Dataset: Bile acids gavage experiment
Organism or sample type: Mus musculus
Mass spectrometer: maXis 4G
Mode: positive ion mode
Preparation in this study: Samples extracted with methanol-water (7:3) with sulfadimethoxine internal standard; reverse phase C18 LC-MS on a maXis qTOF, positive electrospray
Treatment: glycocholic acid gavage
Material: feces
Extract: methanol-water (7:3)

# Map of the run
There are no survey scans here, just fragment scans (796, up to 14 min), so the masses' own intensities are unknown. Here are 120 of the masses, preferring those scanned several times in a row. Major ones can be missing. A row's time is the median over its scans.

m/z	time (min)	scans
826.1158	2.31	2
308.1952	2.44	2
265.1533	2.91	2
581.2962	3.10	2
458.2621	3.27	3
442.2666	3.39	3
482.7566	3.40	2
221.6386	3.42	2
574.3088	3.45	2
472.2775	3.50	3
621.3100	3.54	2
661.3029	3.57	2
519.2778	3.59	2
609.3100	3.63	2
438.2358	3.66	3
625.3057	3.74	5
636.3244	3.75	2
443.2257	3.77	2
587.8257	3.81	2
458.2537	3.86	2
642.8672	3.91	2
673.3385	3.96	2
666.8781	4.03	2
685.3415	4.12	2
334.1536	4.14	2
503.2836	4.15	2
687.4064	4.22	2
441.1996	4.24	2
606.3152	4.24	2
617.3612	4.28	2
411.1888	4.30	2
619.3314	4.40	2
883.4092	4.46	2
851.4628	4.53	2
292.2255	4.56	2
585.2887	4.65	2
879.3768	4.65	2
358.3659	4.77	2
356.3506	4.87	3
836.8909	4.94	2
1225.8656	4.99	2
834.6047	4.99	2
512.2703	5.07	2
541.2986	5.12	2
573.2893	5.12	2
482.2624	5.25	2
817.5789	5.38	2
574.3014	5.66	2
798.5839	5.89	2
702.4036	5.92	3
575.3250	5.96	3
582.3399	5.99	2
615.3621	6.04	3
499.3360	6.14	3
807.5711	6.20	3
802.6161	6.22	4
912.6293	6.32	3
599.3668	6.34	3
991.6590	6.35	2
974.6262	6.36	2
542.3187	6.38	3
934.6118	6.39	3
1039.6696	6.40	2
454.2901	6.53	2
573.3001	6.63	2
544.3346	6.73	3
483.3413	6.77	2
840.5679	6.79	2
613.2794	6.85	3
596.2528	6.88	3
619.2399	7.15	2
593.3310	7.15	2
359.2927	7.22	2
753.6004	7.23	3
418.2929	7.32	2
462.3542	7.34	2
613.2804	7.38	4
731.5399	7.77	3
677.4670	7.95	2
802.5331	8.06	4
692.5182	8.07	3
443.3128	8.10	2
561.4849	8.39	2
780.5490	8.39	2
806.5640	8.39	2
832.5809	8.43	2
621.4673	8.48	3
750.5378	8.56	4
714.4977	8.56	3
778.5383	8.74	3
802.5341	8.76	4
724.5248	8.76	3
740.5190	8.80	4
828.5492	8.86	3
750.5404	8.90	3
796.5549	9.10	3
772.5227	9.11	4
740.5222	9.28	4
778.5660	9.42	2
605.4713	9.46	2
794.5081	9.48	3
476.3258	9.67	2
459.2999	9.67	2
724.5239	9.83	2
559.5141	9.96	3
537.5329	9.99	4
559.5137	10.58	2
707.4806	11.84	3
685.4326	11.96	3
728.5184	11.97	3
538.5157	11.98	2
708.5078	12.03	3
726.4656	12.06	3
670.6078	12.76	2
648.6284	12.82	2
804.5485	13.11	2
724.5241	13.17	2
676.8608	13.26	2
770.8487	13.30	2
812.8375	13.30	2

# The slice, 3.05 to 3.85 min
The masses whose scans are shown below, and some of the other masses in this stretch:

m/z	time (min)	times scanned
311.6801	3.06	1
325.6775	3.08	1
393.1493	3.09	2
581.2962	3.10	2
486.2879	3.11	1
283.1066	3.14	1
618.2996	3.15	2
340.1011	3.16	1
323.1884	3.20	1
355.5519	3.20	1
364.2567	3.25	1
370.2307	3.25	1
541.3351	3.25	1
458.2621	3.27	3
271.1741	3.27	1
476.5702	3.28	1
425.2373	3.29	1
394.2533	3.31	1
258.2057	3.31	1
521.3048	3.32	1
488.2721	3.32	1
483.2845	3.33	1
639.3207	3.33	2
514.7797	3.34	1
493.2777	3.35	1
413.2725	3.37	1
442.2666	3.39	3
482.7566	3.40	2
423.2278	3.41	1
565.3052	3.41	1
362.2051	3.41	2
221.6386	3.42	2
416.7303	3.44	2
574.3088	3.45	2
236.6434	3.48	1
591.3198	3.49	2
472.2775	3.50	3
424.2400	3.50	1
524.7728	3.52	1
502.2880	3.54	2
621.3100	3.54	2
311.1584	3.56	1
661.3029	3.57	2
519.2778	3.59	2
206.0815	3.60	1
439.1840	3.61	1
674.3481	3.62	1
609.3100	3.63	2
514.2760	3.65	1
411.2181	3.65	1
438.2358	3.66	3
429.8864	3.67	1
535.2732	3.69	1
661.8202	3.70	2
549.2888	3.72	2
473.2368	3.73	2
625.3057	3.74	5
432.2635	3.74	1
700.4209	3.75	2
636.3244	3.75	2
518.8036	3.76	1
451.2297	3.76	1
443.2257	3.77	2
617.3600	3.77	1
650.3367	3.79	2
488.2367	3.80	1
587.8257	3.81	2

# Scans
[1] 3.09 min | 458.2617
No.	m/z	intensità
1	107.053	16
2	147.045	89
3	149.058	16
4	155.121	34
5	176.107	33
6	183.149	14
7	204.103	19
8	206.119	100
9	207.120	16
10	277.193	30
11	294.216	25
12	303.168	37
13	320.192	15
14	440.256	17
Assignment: Likely formula C25H35N3O5 ([M+H]+, ion C25H36N3O5+). Confidence 0.84. Likely class: Phenols. A better scan would help confirm this.
Annotated peaks: m/z 147.045 C9H7O2+ | m/z 149.058 C7H7N3O+• | m/z 176.107 C11H14NO+ | m/z 183.149 C10H19N2O+ | m/z 204.103 C12H14NO2+ | m/z 206.119 C12H16NO2+ | m/z 277.193 C16H25N2O2+ | m/z 440.256 C25H34N3O4+ loss of H2O

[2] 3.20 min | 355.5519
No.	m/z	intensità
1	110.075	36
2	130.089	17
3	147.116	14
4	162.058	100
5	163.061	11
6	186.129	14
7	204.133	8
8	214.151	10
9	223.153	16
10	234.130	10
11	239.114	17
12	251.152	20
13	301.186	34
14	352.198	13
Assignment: Not annotated.

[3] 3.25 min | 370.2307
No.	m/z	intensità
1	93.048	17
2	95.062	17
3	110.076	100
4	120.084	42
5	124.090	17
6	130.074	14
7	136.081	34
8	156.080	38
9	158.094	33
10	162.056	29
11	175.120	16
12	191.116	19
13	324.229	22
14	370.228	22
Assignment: Tentative composition C18H32N3O5+. A better scan would help confirm this. Some main peaks are unassigned, so the spectrum may be mixed.

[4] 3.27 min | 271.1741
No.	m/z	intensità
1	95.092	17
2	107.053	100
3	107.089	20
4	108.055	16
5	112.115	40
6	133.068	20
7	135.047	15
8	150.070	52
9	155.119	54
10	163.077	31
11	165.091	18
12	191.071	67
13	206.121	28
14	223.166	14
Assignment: No confident match or formula.

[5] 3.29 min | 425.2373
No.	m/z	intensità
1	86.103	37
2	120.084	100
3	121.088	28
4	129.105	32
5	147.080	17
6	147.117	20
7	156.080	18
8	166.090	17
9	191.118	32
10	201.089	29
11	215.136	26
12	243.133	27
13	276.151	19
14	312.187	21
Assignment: By mass alone: 147.117 C11H15+.

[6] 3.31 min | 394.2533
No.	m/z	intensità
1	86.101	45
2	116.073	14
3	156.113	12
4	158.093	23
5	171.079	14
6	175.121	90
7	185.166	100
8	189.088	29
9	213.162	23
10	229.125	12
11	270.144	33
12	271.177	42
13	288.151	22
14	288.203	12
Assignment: Unassigned.

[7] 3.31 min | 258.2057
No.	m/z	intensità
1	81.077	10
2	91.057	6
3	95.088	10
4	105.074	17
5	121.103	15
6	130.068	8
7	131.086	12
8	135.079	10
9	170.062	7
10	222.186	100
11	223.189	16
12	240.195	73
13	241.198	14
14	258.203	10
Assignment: Likely formula C14H27NO3 ([M+H]+, ion C14H28NO3+). Confidence 0.83.
Annotated peaks: m/z 131.086 C10H11+ | m/z 222.186 C14H24NO+ loss of 2 H2O | m/z 240.195 C14H26NO2+ loss of H2O

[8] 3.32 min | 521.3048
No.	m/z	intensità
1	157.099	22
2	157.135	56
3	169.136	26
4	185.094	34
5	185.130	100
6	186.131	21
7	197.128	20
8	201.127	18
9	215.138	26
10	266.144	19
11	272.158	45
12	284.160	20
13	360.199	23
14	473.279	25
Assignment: By mass alone: 157.135 C8H17N2O+.

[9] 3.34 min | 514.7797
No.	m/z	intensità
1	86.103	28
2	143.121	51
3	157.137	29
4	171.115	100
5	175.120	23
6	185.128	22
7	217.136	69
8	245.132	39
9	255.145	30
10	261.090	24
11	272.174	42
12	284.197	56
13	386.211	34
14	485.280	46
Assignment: Not annotated.

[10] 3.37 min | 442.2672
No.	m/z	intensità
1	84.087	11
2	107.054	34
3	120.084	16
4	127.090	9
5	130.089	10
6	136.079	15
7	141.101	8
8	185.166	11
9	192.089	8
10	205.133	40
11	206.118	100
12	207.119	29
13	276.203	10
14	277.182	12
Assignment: Tentative composition C25H36N3O4+. A better scan would help confirm this. Confidence 0.74.
Annotated peaks: m/z 185.166 C10H21N2O+ | m/z 205.133 C12H17N2O+ | m/z 206.118 C12H16NO2+ | m/z 207.119 C16H15+ | m/z 277.182 C17H25O3+

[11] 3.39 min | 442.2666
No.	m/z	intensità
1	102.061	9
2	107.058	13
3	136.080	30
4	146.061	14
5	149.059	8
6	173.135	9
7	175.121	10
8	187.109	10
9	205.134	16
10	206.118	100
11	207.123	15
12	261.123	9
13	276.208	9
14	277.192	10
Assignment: Tentative composition C25H36N3O4+. A better scan would help confirm this. Confidence 0.76.
Annotated peaks: m/z 146.061 C9H8NO+ | m/z 187.109 C8H15N2O3+ | m/z 205.134 C12H17N2O+ | m/z 206.118 C12H16NO2+ | m/z 261.123 C14H17N2O3+ | m/z 276.208 C16H26N3O+ | m/z 277.192 C16H25N2O2+

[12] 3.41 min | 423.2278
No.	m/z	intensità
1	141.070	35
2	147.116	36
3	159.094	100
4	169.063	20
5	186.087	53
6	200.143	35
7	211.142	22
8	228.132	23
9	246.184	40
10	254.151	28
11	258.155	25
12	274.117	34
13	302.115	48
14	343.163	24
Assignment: By mass alone: 141.070 C11H9+.

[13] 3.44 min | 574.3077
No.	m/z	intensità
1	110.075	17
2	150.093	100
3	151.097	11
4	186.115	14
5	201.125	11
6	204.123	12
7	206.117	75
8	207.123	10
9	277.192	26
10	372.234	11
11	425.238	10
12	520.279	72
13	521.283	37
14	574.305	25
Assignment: Losses from the precursor: 3 H2O to 520.279. By mass alone: 150.093 C9H12NO+.

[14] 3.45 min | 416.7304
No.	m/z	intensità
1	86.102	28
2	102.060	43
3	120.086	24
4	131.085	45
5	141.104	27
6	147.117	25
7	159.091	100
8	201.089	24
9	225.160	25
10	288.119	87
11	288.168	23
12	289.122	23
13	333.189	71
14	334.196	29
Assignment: By mass alone: 159.091 C10H11N2+, 147.117 C11H15+, 141.104 C7H13N2O+. Commonly read as 159.091 (tryptophan immonium), though other structures fit.

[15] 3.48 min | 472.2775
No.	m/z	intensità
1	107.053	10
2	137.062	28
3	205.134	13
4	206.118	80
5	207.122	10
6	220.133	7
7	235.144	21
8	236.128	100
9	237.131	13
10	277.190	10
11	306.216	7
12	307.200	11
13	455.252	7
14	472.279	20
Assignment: Tentative composition C26H38N3O5+. Confidence 0.64.
Candidates for C26H37N3O5 [M+H]+, with the chance of each: COc1cc(CCC(=O)NCCCN(CCCCN)C(=O)CCc2ccc(O)cc2)ccc1O (in silico) 7% | COc1cc(CCC(=O)NCCCCNCCCNC(=O)CCc2ccc(O)cc2)ccc1O (in silico) 3% | something else 90%
Annotated peaks: m/z 205.134 C12H17N2O+ | m/z 206.118 C12H16NO2+ | m/z 220.133 C13H18NO2+ | m/z 235.144 C13H19N2O2+ | m/z 236.128 C13H18NO3+ | m/z 277.190 C16H25N2O2+ | m/z 307.200 C17H27N2O3+ | m/z 455.252 C26H35N2O5+ loss of NH3 | m/z 472.279 C26H38N3O5+ (precursor)

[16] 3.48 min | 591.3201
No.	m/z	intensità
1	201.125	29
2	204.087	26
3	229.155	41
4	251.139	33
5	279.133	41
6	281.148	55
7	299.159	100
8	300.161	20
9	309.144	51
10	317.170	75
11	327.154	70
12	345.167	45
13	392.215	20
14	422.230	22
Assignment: Likely formula C26H46N4O11 ([M+H]+, ion C26H47N4O11+). Confidence 0.74.
Annotated peaks: m/z 201.125 C9H17N2O3+ | m/z 204.087 C8H14NO5+ | m/z 229.155 C11H21N2O3+ | m/z 251.139 C13H19N2O3+ | m/z 279.133 C14H19N2O4+ | m/z 309.144 C15H21N2O5+ | m/z 317.170 C14H25N2O6+ | m/z 327.154 C15H23N2O6+ | m/z 345.167 C15H25N2O7+

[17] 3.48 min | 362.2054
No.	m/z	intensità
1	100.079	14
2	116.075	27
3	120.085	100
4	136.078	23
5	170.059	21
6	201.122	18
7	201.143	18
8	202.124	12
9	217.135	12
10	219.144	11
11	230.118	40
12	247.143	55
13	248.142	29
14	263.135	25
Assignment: Likely formula C19H27N3O4 ([M+H]+, ion C19H28N3O4+). Some main peaks are unassigned, so the spectrum may be mixed.

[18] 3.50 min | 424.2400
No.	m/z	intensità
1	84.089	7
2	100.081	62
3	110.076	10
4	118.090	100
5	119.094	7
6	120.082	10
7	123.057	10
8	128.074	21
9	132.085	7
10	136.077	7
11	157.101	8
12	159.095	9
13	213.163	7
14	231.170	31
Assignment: By mass alone: 157.101 C12H13+, 120.082 C8H10N+.

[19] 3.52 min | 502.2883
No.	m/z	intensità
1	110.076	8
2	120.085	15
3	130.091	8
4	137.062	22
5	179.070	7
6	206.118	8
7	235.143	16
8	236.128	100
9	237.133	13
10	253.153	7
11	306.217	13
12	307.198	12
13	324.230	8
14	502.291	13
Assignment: Tentative composition C27H40N3O6+. Confidence 0.60.
Candidates for C27H39N3O6 [M+H]+, with the chance of each: COc1cc(CCC(=O)NCCCN(CCCCN)C(=O)CCc2ccc(O)c(OC)c2)ccc1O (in silico) 9% | COc1cc(CCC(=O)NCCCCNCCCNC(=O)CCc2ccc(O)c(OC)c2)ccc1O (in silico) 4% | something else 87%
Annotated peaks: m/z 179.070 C10H11O3+ | m/z 206.118 C12H16NO2+ | m/z 235.143 C13H19N2O2+ | m/z 236.128 C13H18NO3+ | m/z 306.217 C17H28N3O2+ | m/z 502.291 C27H40N3O6+ (precursor)

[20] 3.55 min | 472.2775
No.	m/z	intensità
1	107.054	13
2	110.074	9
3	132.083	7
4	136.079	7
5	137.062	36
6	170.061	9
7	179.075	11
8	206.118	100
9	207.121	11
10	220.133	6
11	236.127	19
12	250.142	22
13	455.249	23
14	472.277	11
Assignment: Likely formula C26H37N3O5 ([M+H]+, ion C26H38N3O5+). Confidence 0.82. Likely class: Phenols.
Candidates for C26H37N3O5 [M+H]+, with the chance of each: COc1cc(CCC(=O)NCCCCNCCCNC(=O)CCc2ccc(O)cc2)ccc1O (in silico) 17% | COc1cc(CCC(=O)NCCCCNCCCNC(=O)CCc2cccc(O)c2)ccc1O (in silico) 3% | something else 80%
Annotated peaks: m/z 170.061 C11H8NO+ | m/z 206.118 C12H16NO2+ | m/z 220.133 C13H18NO2+ | m/z 236.127 C13H18NO3+ | m/z 250.142 C9H20N3O5+ | m/z 472.277 C26H38N3O5+ (precursor)

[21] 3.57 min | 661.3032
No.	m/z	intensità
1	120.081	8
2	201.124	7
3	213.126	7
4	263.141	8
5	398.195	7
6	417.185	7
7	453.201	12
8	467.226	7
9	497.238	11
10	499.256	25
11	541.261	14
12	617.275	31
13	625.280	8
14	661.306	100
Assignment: Likely formula C30H46N4O11 ([M+Na]+, ion C30H46N4NaO11+). Another ion of the same compound would help confirm this. Confidence 0.70.
Annotated peaks: m/z 120.081 C8H10N+ | m/z 213.126 C13H18NaO+ | m/z 661.306 C30H46N4NaO11+ (precursor)

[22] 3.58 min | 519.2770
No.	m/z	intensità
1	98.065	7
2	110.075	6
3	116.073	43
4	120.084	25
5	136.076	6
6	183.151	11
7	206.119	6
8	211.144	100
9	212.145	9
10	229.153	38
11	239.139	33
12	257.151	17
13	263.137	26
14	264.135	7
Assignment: Likely formula C26H38N4O7 ([M+H]+, ion C26H39N4O7+). Confidence 0.87. Likely class: Carboxylic acids and derivatives.
Annotated peaks: m/z 136.076 C8H10NO+ | m/z 206.119 C12H16NO2+ | m/z 211.144 C11H19N2O2+ | m/z 239.139 C12H19N2O3+ | m/z 257.151 C12H21N2O4+ | m/z 264.135 C13H18N3O3+

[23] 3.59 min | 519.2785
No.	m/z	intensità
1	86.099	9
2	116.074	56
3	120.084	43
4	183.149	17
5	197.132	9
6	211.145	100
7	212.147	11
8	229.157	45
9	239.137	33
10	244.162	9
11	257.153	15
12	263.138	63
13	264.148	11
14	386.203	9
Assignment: Likely formula C26H38N4O7 ([M+H]+, ion C26H39N4O7+). Confidence 0.87. Likely class: Carboxylic acids and derivatives.
Annotated peaks: m/z 183.149 C10H19N2O+ | m/z 197.132 C15H17+ | m/z 211.145 C11H19N2O2+ | m/z 229.157 C14H19N3+• | m/z 263.138 C14H19N2O3+ | m/z 264.148 C14H20N2O3+•

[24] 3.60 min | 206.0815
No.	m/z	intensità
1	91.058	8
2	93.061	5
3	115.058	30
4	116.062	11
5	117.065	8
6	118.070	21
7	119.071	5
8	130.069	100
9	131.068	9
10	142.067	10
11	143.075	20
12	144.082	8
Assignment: By mass alone: 144.082 C10H10N+, 142.067 C10H8N+.

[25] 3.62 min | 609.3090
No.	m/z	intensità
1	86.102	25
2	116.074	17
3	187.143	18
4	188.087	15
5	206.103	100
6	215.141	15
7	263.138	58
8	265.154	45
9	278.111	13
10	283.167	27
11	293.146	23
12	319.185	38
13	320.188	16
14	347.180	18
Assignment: Likely formula C29H44N4O10 ([M+H]+, ion C29H45N4O10+). A better scan would help confirm this. Confidence 0.85.
Annotated peaks: m/z 206.103 C8H16NO5+ | m/z 215.141 C10H19N2O3+ | m/z 263.138 C14H19N2O3+ | m/z 265.154 C14H21N2O3+ | m/z 283.167 C14H23N2O4+ | m/z 293.146 C10H21N4O6+ | m/z 319.185 C14H27N2O6+

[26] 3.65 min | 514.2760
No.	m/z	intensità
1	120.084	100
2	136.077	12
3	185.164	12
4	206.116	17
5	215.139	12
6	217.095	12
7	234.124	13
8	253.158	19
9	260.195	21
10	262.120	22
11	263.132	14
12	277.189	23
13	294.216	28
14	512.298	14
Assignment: By mass alone: 136.077 C8H10NO+.

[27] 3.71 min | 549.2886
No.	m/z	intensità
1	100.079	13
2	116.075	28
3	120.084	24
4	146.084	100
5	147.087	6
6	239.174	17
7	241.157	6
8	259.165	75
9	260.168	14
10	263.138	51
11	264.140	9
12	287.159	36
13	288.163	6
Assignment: Tentative composition C27H41N4O8+. Confidence 0.63.
Annotated peaks: m/z 146.084 C9H10N2+• | m/z 239.174 C13H23N2O2+ | m/z 259.165 C12H23N2O4+ | m/z 263.138 C14H19N2O3+

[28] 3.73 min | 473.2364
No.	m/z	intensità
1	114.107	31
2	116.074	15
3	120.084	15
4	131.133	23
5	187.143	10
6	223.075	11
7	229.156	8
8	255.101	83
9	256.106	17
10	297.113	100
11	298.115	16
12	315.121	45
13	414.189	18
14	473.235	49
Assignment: Tentative composition C24H33N4O6+. This spectrum alone may not be enough to confirm it. Confidence 0.53.
Annotated peaks: m/z 223.075 C15H11O2+ | m/z 229.156 C11H21N2O3+ | m/z 255.101 C16H15O3+ | m/z 297.113 C18H17O4+ | m/z 414.189 C23H28NO6+ loss of CH5N3 | m/z 473.235 C24H33N4O6+ (precursor)

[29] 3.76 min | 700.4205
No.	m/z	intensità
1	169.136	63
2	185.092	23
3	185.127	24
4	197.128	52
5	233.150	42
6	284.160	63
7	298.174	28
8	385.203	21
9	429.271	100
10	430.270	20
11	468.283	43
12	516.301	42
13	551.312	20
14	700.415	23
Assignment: Tentative composition C32H58N7O10+. Confidence 0.59.
Annotated peaks: m/z 185.092 C8H13N2O3+ | m/z 197.128 C10H17N2O2+

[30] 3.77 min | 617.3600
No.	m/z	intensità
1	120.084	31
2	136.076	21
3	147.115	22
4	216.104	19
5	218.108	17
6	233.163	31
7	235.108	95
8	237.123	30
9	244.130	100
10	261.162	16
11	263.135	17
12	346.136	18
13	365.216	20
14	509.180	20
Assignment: Likely formula C31H48N6O7 ([M+H]+, ion C31H49N6O7+). Confidence 0.89. Likely class: Polypeptides. A better scan would help confirm this.
Annotated peaks: m/z 136.076 C8H10NO+ | m/z 218.108 C17H14+• | m/z 235.108 C12H15N2O3+ | m/z 237.123 C12H17N2O3+ | m/z 244.130 C10H18N3O4+ | m/z 261.162 C15H21N2O2+ | m/z 263.135 C9H19N4O5+ | m/z 346.136 C12H20N5O7+ | m/z 365.216 C13H29N6O6+

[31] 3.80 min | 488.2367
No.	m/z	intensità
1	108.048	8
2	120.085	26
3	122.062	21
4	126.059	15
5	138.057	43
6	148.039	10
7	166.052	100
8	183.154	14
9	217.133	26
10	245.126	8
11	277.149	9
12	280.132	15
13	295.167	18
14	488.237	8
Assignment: Unknown.

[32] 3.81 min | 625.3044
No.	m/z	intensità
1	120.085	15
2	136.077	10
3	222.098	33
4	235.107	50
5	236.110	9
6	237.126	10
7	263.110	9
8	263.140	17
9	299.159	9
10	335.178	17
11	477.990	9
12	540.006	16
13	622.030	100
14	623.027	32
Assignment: Tentative composition C29H45N4O11+. A better scan would help confirm this. Some main peaks are unassigned, so the spectrum may be mixed.

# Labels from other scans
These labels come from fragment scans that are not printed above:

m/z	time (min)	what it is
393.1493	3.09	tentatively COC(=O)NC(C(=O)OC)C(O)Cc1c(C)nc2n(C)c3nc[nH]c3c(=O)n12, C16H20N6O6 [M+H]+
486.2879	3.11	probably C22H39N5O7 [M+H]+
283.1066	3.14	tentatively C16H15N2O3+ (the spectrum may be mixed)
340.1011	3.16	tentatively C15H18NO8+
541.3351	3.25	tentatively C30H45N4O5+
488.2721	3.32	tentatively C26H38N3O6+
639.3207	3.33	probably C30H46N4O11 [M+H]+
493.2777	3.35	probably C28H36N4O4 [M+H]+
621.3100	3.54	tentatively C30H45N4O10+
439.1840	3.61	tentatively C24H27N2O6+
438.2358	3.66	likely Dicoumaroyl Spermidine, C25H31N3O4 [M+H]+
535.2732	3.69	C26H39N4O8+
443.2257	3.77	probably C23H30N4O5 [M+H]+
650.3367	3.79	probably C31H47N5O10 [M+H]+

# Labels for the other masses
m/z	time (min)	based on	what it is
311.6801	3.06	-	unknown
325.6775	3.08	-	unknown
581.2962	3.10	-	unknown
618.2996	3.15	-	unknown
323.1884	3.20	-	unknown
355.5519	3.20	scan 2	unknown
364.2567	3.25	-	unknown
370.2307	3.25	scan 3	tentatively C18H32N3O5+ (the spectrum may be mixed)
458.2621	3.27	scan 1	probably C25H35N3O5 [M+H]+
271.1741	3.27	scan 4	unknown
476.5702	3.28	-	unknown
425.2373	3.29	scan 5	unknown
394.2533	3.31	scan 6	unknown
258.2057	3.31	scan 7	probably C14H27NO3 [M+H]+
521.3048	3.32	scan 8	unknown
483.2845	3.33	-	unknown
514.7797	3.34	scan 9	unknown
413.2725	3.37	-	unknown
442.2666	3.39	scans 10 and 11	tentatively C25H36N3O4+
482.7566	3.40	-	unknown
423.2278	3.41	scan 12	unknown
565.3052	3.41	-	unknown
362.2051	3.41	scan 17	probably C19H27N3O4 [M+H]+ (the spectrum may be mixed)
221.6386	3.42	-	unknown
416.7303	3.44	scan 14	unknown
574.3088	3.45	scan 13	unknown
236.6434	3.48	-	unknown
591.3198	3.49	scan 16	probably C26H46N4O11 [M+H]+
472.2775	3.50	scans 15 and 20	probably C26H37N3O5 [M+H]+
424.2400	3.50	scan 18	unknown
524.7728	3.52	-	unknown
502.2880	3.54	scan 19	tentatively C27H40N3O6+
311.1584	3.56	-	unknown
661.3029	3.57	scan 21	probably C30H46N4O11 [M+Na]+
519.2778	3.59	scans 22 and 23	probably C26H38N4O7 [M+H]+
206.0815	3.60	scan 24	unknown
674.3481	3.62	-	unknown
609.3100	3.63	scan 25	probably C29H44N4O10 [M+H]+
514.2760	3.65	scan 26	unknown
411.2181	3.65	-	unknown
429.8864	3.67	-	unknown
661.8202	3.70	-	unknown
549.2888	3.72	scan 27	tentatively C27H41N4O8+
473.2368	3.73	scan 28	tentatively C24H33N4O6+
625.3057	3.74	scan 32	tentatively C29H45N4O11+ (the spectrum may be mixed)
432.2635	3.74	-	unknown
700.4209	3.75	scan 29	tentatively C32H58N7O10+
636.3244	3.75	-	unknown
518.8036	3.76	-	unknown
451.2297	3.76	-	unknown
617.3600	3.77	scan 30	probably C31H48N6O7 [M+H]+
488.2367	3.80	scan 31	unknown
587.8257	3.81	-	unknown